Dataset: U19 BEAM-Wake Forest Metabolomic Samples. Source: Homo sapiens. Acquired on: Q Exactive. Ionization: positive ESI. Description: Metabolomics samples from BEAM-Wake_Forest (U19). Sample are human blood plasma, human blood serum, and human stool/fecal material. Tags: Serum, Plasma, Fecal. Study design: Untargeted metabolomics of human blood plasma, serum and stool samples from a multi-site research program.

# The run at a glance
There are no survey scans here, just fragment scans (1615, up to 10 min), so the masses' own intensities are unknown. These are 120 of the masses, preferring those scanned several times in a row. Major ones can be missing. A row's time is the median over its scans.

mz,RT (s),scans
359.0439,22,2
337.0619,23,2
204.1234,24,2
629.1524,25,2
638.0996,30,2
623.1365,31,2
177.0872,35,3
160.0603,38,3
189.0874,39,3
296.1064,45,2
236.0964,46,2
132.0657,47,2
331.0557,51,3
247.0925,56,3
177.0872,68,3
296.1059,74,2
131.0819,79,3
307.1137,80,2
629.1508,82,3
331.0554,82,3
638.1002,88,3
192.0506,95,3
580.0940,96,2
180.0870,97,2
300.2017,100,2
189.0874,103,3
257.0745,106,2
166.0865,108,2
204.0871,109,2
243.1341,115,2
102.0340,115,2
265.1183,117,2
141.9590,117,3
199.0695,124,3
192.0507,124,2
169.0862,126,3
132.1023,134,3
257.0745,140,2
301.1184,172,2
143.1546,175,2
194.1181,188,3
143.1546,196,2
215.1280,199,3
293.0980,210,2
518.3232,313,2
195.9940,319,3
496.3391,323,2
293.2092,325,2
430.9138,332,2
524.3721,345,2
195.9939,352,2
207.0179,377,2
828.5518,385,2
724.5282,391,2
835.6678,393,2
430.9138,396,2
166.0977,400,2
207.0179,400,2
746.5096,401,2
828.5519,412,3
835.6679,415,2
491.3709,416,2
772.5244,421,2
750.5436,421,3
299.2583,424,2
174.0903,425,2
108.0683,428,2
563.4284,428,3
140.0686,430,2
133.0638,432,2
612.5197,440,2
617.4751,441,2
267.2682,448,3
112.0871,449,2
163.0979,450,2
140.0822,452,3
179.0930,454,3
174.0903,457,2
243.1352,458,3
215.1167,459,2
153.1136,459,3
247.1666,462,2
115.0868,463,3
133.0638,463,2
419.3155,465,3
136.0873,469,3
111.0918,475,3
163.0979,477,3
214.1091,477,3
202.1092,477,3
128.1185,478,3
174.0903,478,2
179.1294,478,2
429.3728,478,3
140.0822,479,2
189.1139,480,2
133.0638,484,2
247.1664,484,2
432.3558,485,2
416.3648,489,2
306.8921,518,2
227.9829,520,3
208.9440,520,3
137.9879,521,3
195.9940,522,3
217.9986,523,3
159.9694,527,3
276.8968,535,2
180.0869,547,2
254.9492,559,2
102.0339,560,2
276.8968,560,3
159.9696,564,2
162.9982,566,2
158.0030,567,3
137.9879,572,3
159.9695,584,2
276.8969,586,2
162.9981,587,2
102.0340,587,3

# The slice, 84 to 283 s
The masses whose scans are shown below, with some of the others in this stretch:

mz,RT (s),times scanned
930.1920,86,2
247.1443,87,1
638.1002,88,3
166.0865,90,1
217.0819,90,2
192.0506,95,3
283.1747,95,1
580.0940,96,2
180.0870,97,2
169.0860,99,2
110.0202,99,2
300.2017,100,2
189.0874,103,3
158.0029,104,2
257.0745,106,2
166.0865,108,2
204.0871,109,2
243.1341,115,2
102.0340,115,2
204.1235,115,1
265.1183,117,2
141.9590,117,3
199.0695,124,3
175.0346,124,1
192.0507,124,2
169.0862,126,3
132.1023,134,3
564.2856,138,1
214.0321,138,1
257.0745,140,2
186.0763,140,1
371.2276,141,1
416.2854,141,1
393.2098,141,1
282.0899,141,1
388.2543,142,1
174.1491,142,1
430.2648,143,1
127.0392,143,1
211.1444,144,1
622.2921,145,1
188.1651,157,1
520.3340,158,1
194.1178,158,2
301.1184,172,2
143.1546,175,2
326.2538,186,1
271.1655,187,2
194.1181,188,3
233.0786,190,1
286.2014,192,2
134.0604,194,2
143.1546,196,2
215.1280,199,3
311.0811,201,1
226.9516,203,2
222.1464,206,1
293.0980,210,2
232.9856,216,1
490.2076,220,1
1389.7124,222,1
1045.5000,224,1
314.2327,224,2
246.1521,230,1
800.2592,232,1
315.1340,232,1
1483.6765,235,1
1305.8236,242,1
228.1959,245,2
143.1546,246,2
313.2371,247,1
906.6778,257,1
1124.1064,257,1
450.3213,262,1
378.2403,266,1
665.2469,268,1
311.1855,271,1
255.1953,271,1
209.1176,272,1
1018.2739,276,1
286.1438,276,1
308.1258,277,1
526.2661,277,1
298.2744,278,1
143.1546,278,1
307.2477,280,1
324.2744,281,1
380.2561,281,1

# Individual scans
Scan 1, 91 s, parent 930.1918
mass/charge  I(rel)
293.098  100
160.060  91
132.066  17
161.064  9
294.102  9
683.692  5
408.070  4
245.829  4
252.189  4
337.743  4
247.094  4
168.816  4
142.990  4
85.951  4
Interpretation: Fragments with one fitting formula: 160.060 C6H10NO4+, 132.066 C5H10NO3+.

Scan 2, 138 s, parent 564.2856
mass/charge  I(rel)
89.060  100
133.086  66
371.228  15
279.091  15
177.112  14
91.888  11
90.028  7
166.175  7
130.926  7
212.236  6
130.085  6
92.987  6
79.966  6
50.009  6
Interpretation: Fragments with one fitting formula: 133.086 C6H13O3+, 89.060 C4H9O2+.

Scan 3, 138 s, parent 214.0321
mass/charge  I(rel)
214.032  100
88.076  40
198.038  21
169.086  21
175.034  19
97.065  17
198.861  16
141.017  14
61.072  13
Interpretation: Ion formula C6H9NNaO6+; adduct and structure open. This ion alone may not settle the call.

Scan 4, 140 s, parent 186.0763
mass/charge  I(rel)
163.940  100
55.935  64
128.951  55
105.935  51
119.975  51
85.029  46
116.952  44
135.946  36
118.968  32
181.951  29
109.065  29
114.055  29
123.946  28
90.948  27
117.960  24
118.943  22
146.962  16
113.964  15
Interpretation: Reads as inorganic or metal-containing ion.

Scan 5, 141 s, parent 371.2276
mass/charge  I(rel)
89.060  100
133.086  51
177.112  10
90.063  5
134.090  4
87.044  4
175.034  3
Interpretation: Best structure, with high confidence: Octaethylene glycol, OCCOCCOCCOCCOCCOCCOCCOCCO (C16H34O9, [M+H]+). Likely class: Organooxygen compounds.
Assigned peaks: m/z 87.044 C4H7O2+ | m/z 89.060 C4H9O2+ from *CCOCCO | m/z 133.086 C6H13O3+ from *CCOCCOCCO | m/z 177.112 C8H17O4+ from *CCOCCOCCOCCO
Ranked candidates for C16H34O9 [M+H]+: Octaethylene glycol, OCCOCCOCCOCCOCCOCCOCCOCCO 0.91 | none of these 0.09

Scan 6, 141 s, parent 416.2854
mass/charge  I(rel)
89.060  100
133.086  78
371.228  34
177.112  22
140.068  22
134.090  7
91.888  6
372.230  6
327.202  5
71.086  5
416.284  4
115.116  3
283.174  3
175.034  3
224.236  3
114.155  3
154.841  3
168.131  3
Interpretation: Likely formula C18H38O9 ([M+NH4]+, ion C18H42NO9+). Likely class: Organooxygen compounds.
Assigned peaks: m/z 71.086 C5H11+ | m/z 89.060 C4H9O2+ | m/z 133.086 C6H13O3+ | m/z 177.112 C8H17O4+ | m/z 327.202 C14H31O8+ (C4H11NO lost) | m/z 371.228 C16H35O9+ (C2H7N lost) | m/z 416.284 C18H42NO9+ (precursor)
Ranked candidates for C18H38O9 [M+NH4]+: 3,6,9,12,15,18,21,24-octaoxahexacosan-1-ol, CCOCCOCCOCCOCCOCCOCCOCCOCCO 0.41 | none of these 0.59

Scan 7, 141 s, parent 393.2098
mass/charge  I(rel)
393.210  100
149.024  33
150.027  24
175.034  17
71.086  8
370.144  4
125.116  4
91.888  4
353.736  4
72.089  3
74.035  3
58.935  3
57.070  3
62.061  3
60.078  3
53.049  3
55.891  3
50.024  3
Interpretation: Appears at about the same time as scan 5, and the two masses fit one molecule, C16H34O9, as [M+H]+ there and [M+Na]+ here. So this ion is probably C16H34NaO9+.

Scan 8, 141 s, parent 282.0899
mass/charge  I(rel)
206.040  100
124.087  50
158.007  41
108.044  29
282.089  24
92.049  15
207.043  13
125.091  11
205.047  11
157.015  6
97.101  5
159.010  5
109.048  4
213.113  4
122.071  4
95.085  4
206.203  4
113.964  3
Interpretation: Fragments with one fitting formula: 124.087 C6H10N3+, 108.044 C6H6NO+, 92.049 C6H6N+.

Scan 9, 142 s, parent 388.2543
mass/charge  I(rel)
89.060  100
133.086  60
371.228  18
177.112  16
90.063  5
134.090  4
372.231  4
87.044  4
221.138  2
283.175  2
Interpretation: Appears at about the same time as scan 5, and together they fit one molecule, C16H34O9, as [M+H]+ there and [M+NH4]+ here. Likely Octaethylene glycol, OCCOCCOCCOCCOCCOCCOCCOCCO (C16H34O9, [M+NH4]+). Likely class: Organooxygen compounds.
Assigned peaks: m/z 89.060 C4H9O2+ from *CCOCCO | m/z 133.086 C6H13O3+ from *CCOCCOCCO | m/z 177.112 C8H17O4+ from *CCOCCOCCOCCO | m/z 371.228 C16H35O9+ (NH3 lost)
Ranked candidates for C16H34O9 [M+NH4]+: Octaethylene glycol, OCCOCCOCCOCCOCCOCCOCCOCCO 0.75 | none of these 0.25

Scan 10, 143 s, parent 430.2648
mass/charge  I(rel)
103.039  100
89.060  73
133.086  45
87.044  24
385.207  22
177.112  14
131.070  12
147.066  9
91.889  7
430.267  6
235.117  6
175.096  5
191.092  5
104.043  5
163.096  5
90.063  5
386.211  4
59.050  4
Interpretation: [M+NH4]+ of C18H36O10; best candidate, uncertain: CCOC(=O)COCCOCCOCCOCCOCCOCCOCCO. Likely class: Carboxylic acids and derivatives.
Assigned peaks: m/z 87.044 C4H7O2+ | m/z 89.060 C4H9O2+ | m/z 103.039 C4H7O3+ | m/z 131.070 C6H11O3+ | m/z 133.086 C6H13O3+ | m/z 147.066 C6H11O4+ | m/z 163.096 C7H15O4+ | m/z 175.096 C8H15O4+ | m/z 177.112 C8H17O4+ | m/z 191.092 C8H15O5+ | m/z 235.117 C10H19O6+ | m/z 385.207 C16H33O10+ (C2H7N lost) | m/z 430.267 C18H40NO10+ (precursor)
Ranked candidates for C18H36O10 [M+NH4]+: CCOC(=O)COCCOCCOCCOCCOCCOCCOCCO 0.67 | COC(=O)CCOCCOCCOCCOCCOCCOCCOCCO 0.05 | none of these 0.28

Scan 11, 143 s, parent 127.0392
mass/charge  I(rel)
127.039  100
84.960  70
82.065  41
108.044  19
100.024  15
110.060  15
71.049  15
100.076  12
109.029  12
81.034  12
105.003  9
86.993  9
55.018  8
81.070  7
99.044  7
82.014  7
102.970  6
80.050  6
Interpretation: Tentative composition C6H7O3+. This ion alone may not settle the call. Much of the strong signal is not assigned to this ion.

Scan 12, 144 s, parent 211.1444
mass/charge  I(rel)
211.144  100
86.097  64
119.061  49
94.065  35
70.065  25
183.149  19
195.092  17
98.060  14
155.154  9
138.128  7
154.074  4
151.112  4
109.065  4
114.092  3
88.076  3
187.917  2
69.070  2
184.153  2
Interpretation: [M+H]+ of C11H18N2O2; a weak lead is Cyclo(proline-leucine), CC(C)CC1NC(=O)C2CCCN2C1=O or something close to it. Likely class: Carboxylic acids and derivatives.
Assigned peaks: m/z 70.065 C4H8N+ | m/z 86.097 C5H12N+ | m/z 88.076 C4H10NO+ | m/z 94.065 C6H8N+ | m/z 98.060 C5H8NO+ | m/z 109.065 C7H9O+ | m/z 114.092 C6H12NO+ (C5H7NO lost) | m/z 138.128 C9H16N+ (C2H3NO2 lost) | m/z 151.112 C10H15O+ (CH4N2O lost) | m/z 155.154 C9H19N2+ (C2O2 lost) | m/z 183.149 C10H19N2O+ (CO lost) | m/z 211.144 C11H19N2O2+ (precursor)

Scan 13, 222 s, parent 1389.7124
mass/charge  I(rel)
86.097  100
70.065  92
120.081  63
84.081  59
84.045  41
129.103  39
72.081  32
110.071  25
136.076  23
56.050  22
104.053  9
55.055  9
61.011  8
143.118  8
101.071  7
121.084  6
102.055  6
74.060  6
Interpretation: Fragments with one fitting formula: 143.118 C7H15N2O+, 136.076 C8H10NO+, 129.103 C6H13N2O+, 120.081 C8H10N+, 110.071 C5H8N3+, 102.055 C4H8NO2+, 101.071 C4H9N2O+, 86.097 C5H12N+, 84.081 C5H10N+, 84.045 C4H6NO+, 74.060 C3H8NO+, 72.081 C4H10N+, 70.065 C4H8N+, 56.050 C3H6N+, 55.055 C4H7+.

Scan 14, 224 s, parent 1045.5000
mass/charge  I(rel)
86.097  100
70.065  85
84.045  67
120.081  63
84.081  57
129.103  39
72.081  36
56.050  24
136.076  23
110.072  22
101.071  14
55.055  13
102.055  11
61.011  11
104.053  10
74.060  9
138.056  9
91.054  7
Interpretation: Fragments with one fitting formula: 138.056 C7H8NO2+, 136.076 C8H10NO+, 129.103 C6H13N2O+, 120.081 C8H10N+, 110.072 C5H8N3+, 102.055 C4H8NO2+, 101.071 C4H9N2O+, 91.054 C7H7+, 86.097 C5H12N+, 84.081 C5H10N+, 84.045 C4H6NO+, 74.060 C3H8NO+, 72.081 C4H10N+, 70.065 C4H8N+, 56.050 C3H6N+, 55.055 C4H7+.

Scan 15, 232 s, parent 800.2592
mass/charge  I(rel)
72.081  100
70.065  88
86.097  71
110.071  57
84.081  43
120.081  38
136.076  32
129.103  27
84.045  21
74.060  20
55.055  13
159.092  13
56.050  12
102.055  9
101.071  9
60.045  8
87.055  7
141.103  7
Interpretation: Fragments with one fitting formula: 159.092 C10H11N2+, 141.103 C7H13N2O+, 136.076 C8H10NO+, 129.103 C6H13N2O+, 120.081 C8H10N+, 110.071 C5H8N3+, 102.055 C4H8NO2+, 101.071 C4H9N2O+, 87.055 C3H7N2O+, 86.097 C5H12N+, 84.081 C5H10N+, 84.045 C4H6NO+, 74.060 C3H8NO+, 72.081 C4H10N+, 70.065 C4H8N+, 60.045 C2H6NO+, 56.050 C3H6N+, 55.055 C4H7+.

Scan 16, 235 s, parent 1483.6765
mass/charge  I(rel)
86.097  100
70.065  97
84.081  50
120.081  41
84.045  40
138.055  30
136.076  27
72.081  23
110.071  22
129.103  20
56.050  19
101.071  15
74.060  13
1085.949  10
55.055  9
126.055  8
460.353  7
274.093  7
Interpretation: Fragments with one fitting formula: 138.055 C7H8NO2+, 136.076 C8H10NO+, 129.103 C6H13N2O+, 126.055 C6H8NO2+, 120.081 C8H10N+, 110.071 C5H8N3+, 101.071 C4H9N2O+, 86.097 C5H12N+, 84.081 C5H10N+, 84.045 C4H6NO+, 74.060 C3H8NO+, 72.081 C4H10N+, 70.065 C4H8N+, 56.050 C3H6N+, 55.055 C4H7+.

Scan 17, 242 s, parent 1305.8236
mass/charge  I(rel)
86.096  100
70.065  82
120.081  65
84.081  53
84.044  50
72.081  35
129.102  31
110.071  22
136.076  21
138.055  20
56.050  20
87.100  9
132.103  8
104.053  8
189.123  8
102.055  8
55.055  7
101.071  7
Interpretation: Fragments with one fitting formula: 138.055 C7H8NO2+, 136.076 C8H10NO+, 129.102 C6H13N2O+, 120.081 C8H10N+, 110.071 C5H8N3+, 102.055 C4H8NO2+, 101.071 C4H9N2O+, 86.096 C5H12N+, 84.081 C5H10N+, 84.044 C4H6NO+, 72.081 C4H10N+, 70.065 C4H8N+, 56.050 C3H6N+, 55.055 C4H7+.

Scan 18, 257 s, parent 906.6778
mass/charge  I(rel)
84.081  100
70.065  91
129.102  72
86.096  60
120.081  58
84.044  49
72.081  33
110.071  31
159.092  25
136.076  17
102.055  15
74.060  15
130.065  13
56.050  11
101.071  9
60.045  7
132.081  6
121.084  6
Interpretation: Fragments with one fitting formula: 159.092 C10H11N2+, 136.076 C8H10NO+, 132.081 C9H10N+, 130.065 C9H8N+, 129.102 C6H13N2O+, 120.081 C8H10N+, 110.071 C5H8N3+, 102.055 C4H8NO2+, 101.071 C4H9N2O+, 86.096 C5H12N+, 84.081 C5H10N+, 84.044 C4H6NO+, 74.060 C3H8NO+, 72.081 C4H10N+, 70.065 C4H8N+, 60.045 C2H6NO+, 56.050 C3H6N+.

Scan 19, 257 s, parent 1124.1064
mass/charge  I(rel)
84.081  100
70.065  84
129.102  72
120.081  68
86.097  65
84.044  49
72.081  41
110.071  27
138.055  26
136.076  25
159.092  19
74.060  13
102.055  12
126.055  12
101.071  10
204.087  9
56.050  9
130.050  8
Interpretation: Fragments with one fitting formula: 159.092 C10H11N2+, 138.055 C7H8NO2+, 136.076 C8H10NO+, 130.050 C5H8NO3+, 129.102 C6H13N2O+, 126.055 C6H8NO2+, 120.081 C8H10N+, 110.071 C5H8N3+, 102.055 C4H8NO2+, 101.071 C4H9N2O+, 86.097 C5H12N+, 84.081 C5H10N+, 84.044 C4H6NO+, 74.060 C3H8NO+, 72.081 C4H10N+, 70.065 C4H8N+, 56.050 C3H6N+.

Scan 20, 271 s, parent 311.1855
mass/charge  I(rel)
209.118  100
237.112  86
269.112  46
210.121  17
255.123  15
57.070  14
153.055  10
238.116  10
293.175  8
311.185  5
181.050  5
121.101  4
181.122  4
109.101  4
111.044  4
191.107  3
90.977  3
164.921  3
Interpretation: Likely formula C17H26O5 ([M+H]+, ion C17H27O5+). A better scan would help confirm this.
Assigned peaks: m/z 57.070 C4H9+ | m/z 109.101 C8H13+ | m/z 121.101 C9H13+ | m/z 153.055 C8H9O3+ | m/z 181.050 C9H9O4+ | m/z 181.122 C11H17O2+ | m/z 209.118 C12H17O3+ | m/z 237.112 C13H17O4+ (C4H10O lost) | m/z 255.123 C13H19O5+ (C4H8 lost) | m/z 293.175 C17H25O4+ (H2O lost) | m/z 311.185 C17H27O5+ (precursor)

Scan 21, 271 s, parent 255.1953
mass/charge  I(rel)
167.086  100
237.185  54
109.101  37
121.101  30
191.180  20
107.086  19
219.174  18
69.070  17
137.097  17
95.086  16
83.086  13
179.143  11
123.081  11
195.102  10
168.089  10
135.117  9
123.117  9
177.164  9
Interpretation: Likely formula C15H26O3 ([M+H]+, ion C15H27O3+).
Assigned peaks: m/z 69.070 C5H9+ | m/z 83.086 C6H11+ | m/z 95.086 C7H11+ | m/z 107.086 C8H11+ | m/z 109.101 C8H13+ | m/z 121.101 C9H13+ | m/z 123.081 C8H11O+ | m/z 123.117 C9H15+ | m/z 135.117 C10H15+ | m/z 137.097 C9H13O+ | m/z 177.164 C13H21+ (C2H6O3 lost) | m/z 179.143 C12H19O+ (C3H8O2 lost) | m/z 191.180 C14H23+ (CH2O2 + H2O lost) | m/z 219.174 C15H23O+ (2 H2O lost) | m/z 237.185 C15H25O2+ (H2O lost)

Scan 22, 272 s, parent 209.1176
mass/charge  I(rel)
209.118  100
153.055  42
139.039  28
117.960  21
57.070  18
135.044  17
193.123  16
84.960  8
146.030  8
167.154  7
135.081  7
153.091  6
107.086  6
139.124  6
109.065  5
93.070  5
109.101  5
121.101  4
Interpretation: Likely formula C12H16O3 ([M+H]+, ion C12H17O3+).
Assigned peaks: m/z 57.070 C4H9+ | m/z 93.070 C7H9+ | m/z 107.086 C8H11+ | m/z 109.065 C7H9O+ | m/z 109.101 C8H13+ | m/z 121.101 C9H13+ (C3H4O3 lost) | m/z 135.044 C8H7O2+ (C4H10O lost) | m/z 135.081 C9H11O+ (C3H6O2 lost) | m/z 139.039 C7H7O3+ (C5H10 lost) | m/z 153.055 C8H9O3+ (C4H8 lost) | m/z 153.091 C9H13O2+ (C3H4O lost) | m/z 209.118 C12H17O3+ (precursor)

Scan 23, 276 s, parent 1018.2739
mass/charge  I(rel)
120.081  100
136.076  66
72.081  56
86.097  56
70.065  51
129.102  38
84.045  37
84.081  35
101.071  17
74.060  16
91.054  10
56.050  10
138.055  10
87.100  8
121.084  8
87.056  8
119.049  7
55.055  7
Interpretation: Fragments with one fitting formula: 138.055 C7H8NO2+, 136.076 C8H10NO+, 129.102 C6H13N2O+, 120.081 C8H10N+, 101.071 C4H9N2O+, 91.054 C7H7+, 87.056 C3H7N2O+, 86.097 C5H12N+, 84.081 C5H10N+, 84.045 C4H6NO+, 74.060 C3H8NO+, 72.081 C4H10N+, 70.065 C4H8N+, 56.050 C3H6N+, 55.055 C4H7+.

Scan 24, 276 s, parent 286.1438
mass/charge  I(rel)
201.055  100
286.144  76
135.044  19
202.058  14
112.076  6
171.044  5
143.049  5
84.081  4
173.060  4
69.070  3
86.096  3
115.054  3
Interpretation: Level 2: Piperine | C17H19NO3 | [M+H]+ | O=C(C=CC=Cc1ccc2c(c1)OCO2)N1CCCCC1. Compound class: Alkaloids and derivatives.
Assigned peaks: m/z 69.070 C5H9+ | m/z 84.081 C5H10N+ tetrahydropyridinium (piperidine type) | m/z 86.096 C5H12N+ from *N1CCCCC1 | m/z 112.076 C6H10NO+ from *C(=O)N1CCCCC1 | m/z 115.054 C9H7+ | m/z 135.044 C8H7O2+ | m/z 143.049 C10H7O+ | m/z 171.044 C11H7O2+ | m/z 173.060 C11H9O2+ from *C=CC=Cc1ccc2c(c1)OCO2 | m/z 201.055 C12H9O3+ from *C(=O)C=CC=Cc1ccc2c(c1)OCO2 | m/z 286.144 C17H20NO3+ (precursor)

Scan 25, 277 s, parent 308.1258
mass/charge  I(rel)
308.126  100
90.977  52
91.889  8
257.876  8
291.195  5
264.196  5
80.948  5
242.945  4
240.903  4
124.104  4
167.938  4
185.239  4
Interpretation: Comes out with scan 24, and the two masses fit one molecule, C17H19NO3, as [M+H]+ there and [M+Na]+ here. So this ion is probably C17H19NNaO3+.

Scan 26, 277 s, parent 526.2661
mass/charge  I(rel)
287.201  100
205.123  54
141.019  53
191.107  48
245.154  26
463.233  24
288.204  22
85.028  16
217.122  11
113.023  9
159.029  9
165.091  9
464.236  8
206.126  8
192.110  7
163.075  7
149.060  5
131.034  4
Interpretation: Likely formula C26H36O10 ([M+NH4]+, ion C26H40NO10+). Likely class: Prenol lipids.
Assigned peaks: m/z 85.028 C4H5O2+ | m/z 113.023 C5H5O3+ | m/z 131.034 C5H7O4+ | m/z 141.019 C6H5O4+ | m/z 149.060 C9H9O2+ | m/z 159.029 C6H7O5+ | m/z 163.075 C10H11O2+ | m/z 165.091 C10H13O2+ | m/z 191.107 C12H15O2+ | m/z 205.123 C13H17O2+ | m/z 217.122 C14H17O2+ | m/z 245.154 C16H21O2+ | m/z 287.201 C19H27O2+ | m/z 463.233 C25H35O8+ (CH5NO2 lost)

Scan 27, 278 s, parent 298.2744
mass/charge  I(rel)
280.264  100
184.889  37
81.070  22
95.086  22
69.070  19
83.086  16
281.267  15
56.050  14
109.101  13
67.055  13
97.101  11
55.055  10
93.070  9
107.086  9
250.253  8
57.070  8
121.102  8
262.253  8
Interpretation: Likely formula C18H35NO2 ([M+H]+, ion C18H36NO2+).
Assigned peaks: m/z 55.055 C4H7+ | m/z 56.050 C3H6N+ | m/z 57.070 C4H9+ | m/z 67.055 C5H7+ | m/z 69.070 C5H9+ | m/z 81.070 C6H9+ | m/z 83.086 C6H11+ | m/z 93.070 C7H9+ | m/z 95.086 C7H11+ | m/z 97.101 C7H13+ | m/z 107.086 C8H11+ | m/z 109.101 C8H13+ | m/z 121.102 C9H13+ | m/z 250.253 C17H32N+ (CH4O2 lost) | m/z 262.253 C18H32N+ (2 H2O lost) | m/z 280.264 C18H34NO+ (H2O lost)
Ranked candidates for C18H35NO2 [M+H]+: 2-amino-1-hydroxyoctadec-11-en-3-one, CCCCCCC=CCCCCCCCC(=O)C(N)CO 0.14 | none of these 0.86

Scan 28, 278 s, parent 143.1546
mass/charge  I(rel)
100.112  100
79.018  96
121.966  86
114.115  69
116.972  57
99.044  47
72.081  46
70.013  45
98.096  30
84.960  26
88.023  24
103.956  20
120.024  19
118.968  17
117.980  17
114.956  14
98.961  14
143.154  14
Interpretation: Likely formula C8H18N2 ([M+H]+, ion C8H19N2+). Much of the strong signal is not assigned to this ion.

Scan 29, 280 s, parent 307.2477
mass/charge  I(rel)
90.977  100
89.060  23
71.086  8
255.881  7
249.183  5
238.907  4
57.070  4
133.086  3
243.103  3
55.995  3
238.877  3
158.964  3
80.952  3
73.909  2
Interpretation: Tentative composition C16H35O5+. This ion alone may not settle the call. Much of the strong signal is not assigned to this ion.

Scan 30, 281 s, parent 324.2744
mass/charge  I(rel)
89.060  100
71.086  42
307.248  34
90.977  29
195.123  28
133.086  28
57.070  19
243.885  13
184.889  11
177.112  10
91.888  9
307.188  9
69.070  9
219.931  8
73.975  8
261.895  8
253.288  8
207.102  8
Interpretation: Likely formula C16H34O5 ([M+NH4]+, ion C16H38NO5+). Likely class: Organooxygen compounds.
Assigned peaks: m/z 57.070 C4H9+ | m/z 69.070 C5H9+ | m/z 71.086 C5H11+ | m/z 89.060 C4H9O2+ | m/z 133.086 C6H13O3+ | m/z 177.112 C8H17O4+ | m/z 195.123 C8H19O5+ | m/z 307.248 C16H35O5+ (NH3 lost)
Ranked candidates for C16H34O5 [M+NH4]+: CCCCCCCCOCCOCCOCCOCCO 0.47 | none of these 0.53

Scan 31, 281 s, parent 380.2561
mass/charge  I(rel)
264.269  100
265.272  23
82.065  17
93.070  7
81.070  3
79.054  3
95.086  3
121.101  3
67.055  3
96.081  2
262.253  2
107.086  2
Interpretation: Likely the lipid SPBP 18:1;O2 (C18H38NO5P, [M+H]+). Much of the strong signal is not assigned to this ion.

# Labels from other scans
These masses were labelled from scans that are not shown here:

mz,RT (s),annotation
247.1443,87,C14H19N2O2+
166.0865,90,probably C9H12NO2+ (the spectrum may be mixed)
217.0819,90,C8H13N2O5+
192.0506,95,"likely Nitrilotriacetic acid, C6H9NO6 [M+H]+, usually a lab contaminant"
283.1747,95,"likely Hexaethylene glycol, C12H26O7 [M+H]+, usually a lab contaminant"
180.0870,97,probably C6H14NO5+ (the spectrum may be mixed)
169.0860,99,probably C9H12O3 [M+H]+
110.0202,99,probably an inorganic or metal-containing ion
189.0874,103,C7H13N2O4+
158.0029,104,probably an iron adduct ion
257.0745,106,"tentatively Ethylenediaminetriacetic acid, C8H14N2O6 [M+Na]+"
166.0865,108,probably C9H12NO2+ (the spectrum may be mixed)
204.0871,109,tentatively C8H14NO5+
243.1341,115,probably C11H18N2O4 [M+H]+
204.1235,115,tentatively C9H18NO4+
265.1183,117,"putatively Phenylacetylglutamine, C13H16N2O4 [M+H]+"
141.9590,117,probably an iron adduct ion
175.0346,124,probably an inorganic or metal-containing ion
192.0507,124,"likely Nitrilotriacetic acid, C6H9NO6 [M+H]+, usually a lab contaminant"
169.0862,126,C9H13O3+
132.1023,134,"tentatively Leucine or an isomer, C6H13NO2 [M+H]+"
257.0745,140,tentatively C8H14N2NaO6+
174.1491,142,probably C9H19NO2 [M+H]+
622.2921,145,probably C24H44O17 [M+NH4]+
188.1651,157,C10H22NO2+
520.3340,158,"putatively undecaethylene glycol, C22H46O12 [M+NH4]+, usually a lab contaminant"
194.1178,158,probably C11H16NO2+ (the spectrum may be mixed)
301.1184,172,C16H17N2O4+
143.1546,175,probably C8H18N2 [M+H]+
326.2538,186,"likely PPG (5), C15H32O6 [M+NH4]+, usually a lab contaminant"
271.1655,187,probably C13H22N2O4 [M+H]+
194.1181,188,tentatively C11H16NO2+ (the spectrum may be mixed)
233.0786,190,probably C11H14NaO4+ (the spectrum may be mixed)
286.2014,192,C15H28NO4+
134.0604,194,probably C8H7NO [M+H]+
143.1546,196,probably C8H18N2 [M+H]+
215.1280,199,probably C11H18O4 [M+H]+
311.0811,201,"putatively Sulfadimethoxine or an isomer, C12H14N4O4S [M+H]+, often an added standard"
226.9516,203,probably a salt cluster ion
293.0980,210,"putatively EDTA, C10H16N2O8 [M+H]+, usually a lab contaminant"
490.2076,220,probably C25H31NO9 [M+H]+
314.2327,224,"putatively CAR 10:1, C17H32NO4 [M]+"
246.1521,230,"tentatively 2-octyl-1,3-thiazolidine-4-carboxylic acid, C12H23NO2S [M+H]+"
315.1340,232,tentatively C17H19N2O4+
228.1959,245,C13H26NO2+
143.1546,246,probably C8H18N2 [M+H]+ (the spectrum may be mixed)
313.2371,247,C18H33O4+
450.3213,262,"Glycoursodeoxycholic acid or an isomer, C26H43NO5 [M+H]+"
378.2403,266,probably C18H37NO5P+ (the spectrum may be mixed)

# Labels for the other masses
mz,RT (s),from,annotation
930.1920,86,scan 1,no label
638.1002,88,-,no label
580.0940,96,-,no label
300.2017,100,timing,"probably [M+NH4]+ of the molecule that gives 283.1747 (likely Hexaethylene glycol), usually a lab contaminant"
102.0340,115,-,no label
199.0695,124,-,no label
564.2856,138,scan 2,no label
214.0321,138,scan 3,probably C6H9NNaO6+
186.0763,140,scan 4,probably an inorganic or metal-containing ion
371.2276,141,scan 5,"Octaethylene glycol, C16H34O9 [M+H]+, usually a lab contaminant"
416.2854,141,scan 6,probably C18H38O9 [M+NH4]+
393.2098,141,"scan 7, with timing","probably [M+Na]+ of the molecule that gives 371.2276 (Octaethylene glycol), usually a lab contaminant"
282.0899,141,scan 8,no label
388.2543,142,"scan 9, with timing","probably [M+NH4]+ of the molecule that gives 371.2276 (Octaethylene glycol), usually a lab contaminant"
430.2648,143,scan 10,"tentatively CCOC(=O)COCCOCCOCCOCCOCCOCCOCCO, C18H36O10 [M+NH4]+, usually a lab contaminant"
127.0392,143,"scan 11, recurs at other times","tentatively C6H7O3+ (the spectrum may be mixed) (perhaps background, or a peak's tail)"
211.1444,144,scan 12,"tentatively Cyclo(proline-leucine) or an isomer, C11H18N2O2 [M+H]+"
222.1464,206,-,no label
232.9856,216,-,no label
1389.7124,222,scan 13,no label
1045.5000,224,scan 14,no label
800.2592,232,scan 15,no label
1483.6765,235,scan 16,no label
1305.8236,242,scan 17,no label
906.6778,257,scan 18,no label
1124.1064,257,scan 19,no label
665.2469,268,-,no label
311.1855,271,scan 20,probably C17H26O5 [M+H]+
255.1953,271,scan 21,probably C15H26O3 [M+H]+
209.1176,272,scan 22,probably C12H16O3 [M+H]+
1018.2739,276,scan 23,no label
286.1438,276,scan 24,"putatively Piperine, C17H19NO3 [M+H]+"
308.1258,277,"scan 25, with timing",probably [M+Na]+ of the molecule that gives 286.1438 (putatively Piperine)
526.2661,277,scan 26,probably C26H36O10 [M+NH4]+
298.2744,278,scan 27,probably C18H35NO2 [M+H]+
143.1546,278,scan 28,probably C8H18N2 [M+H]+ (the spectrum may be mixed)
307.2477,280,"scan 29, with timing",probably [M+H]+ of the molecule that gives 324.2744 (C16H34O5)
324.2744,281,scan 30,probably C16H34O5 [M+NH4]+
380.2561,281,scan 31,"likely SPBP 18:1;O2, C18H38NO5P [M+H]+ (the spectrum may be mixed)"

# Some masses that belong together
- At 95 s, 2 masses probably come from one molecule, likely Hexaethylene glycol (C12H26O7), usually a lab contaminant: 283.1747 [M+H]+ and 300.2017 [M+NH4]+.
- At 141 s, 3 masses probably come from one molecule, Octaethylene glycol (C16H34O9), usually a lab contaminant: 371.2276 [M+H]+, 393.2098 [M+Na]+ and 388.2543 [M+NH4]+.
- At 276 s, 2 masses probably come from one molecule, putatively Piperine (C17H19NO3): 286.1438 [M+H]+ and 308.1258 [M+Na]+.
- At 281 s, 2 masses probably come from one molecule, C16H34O5: 324.2744 [M+NH4]+ and 307.2477 [M+H]+.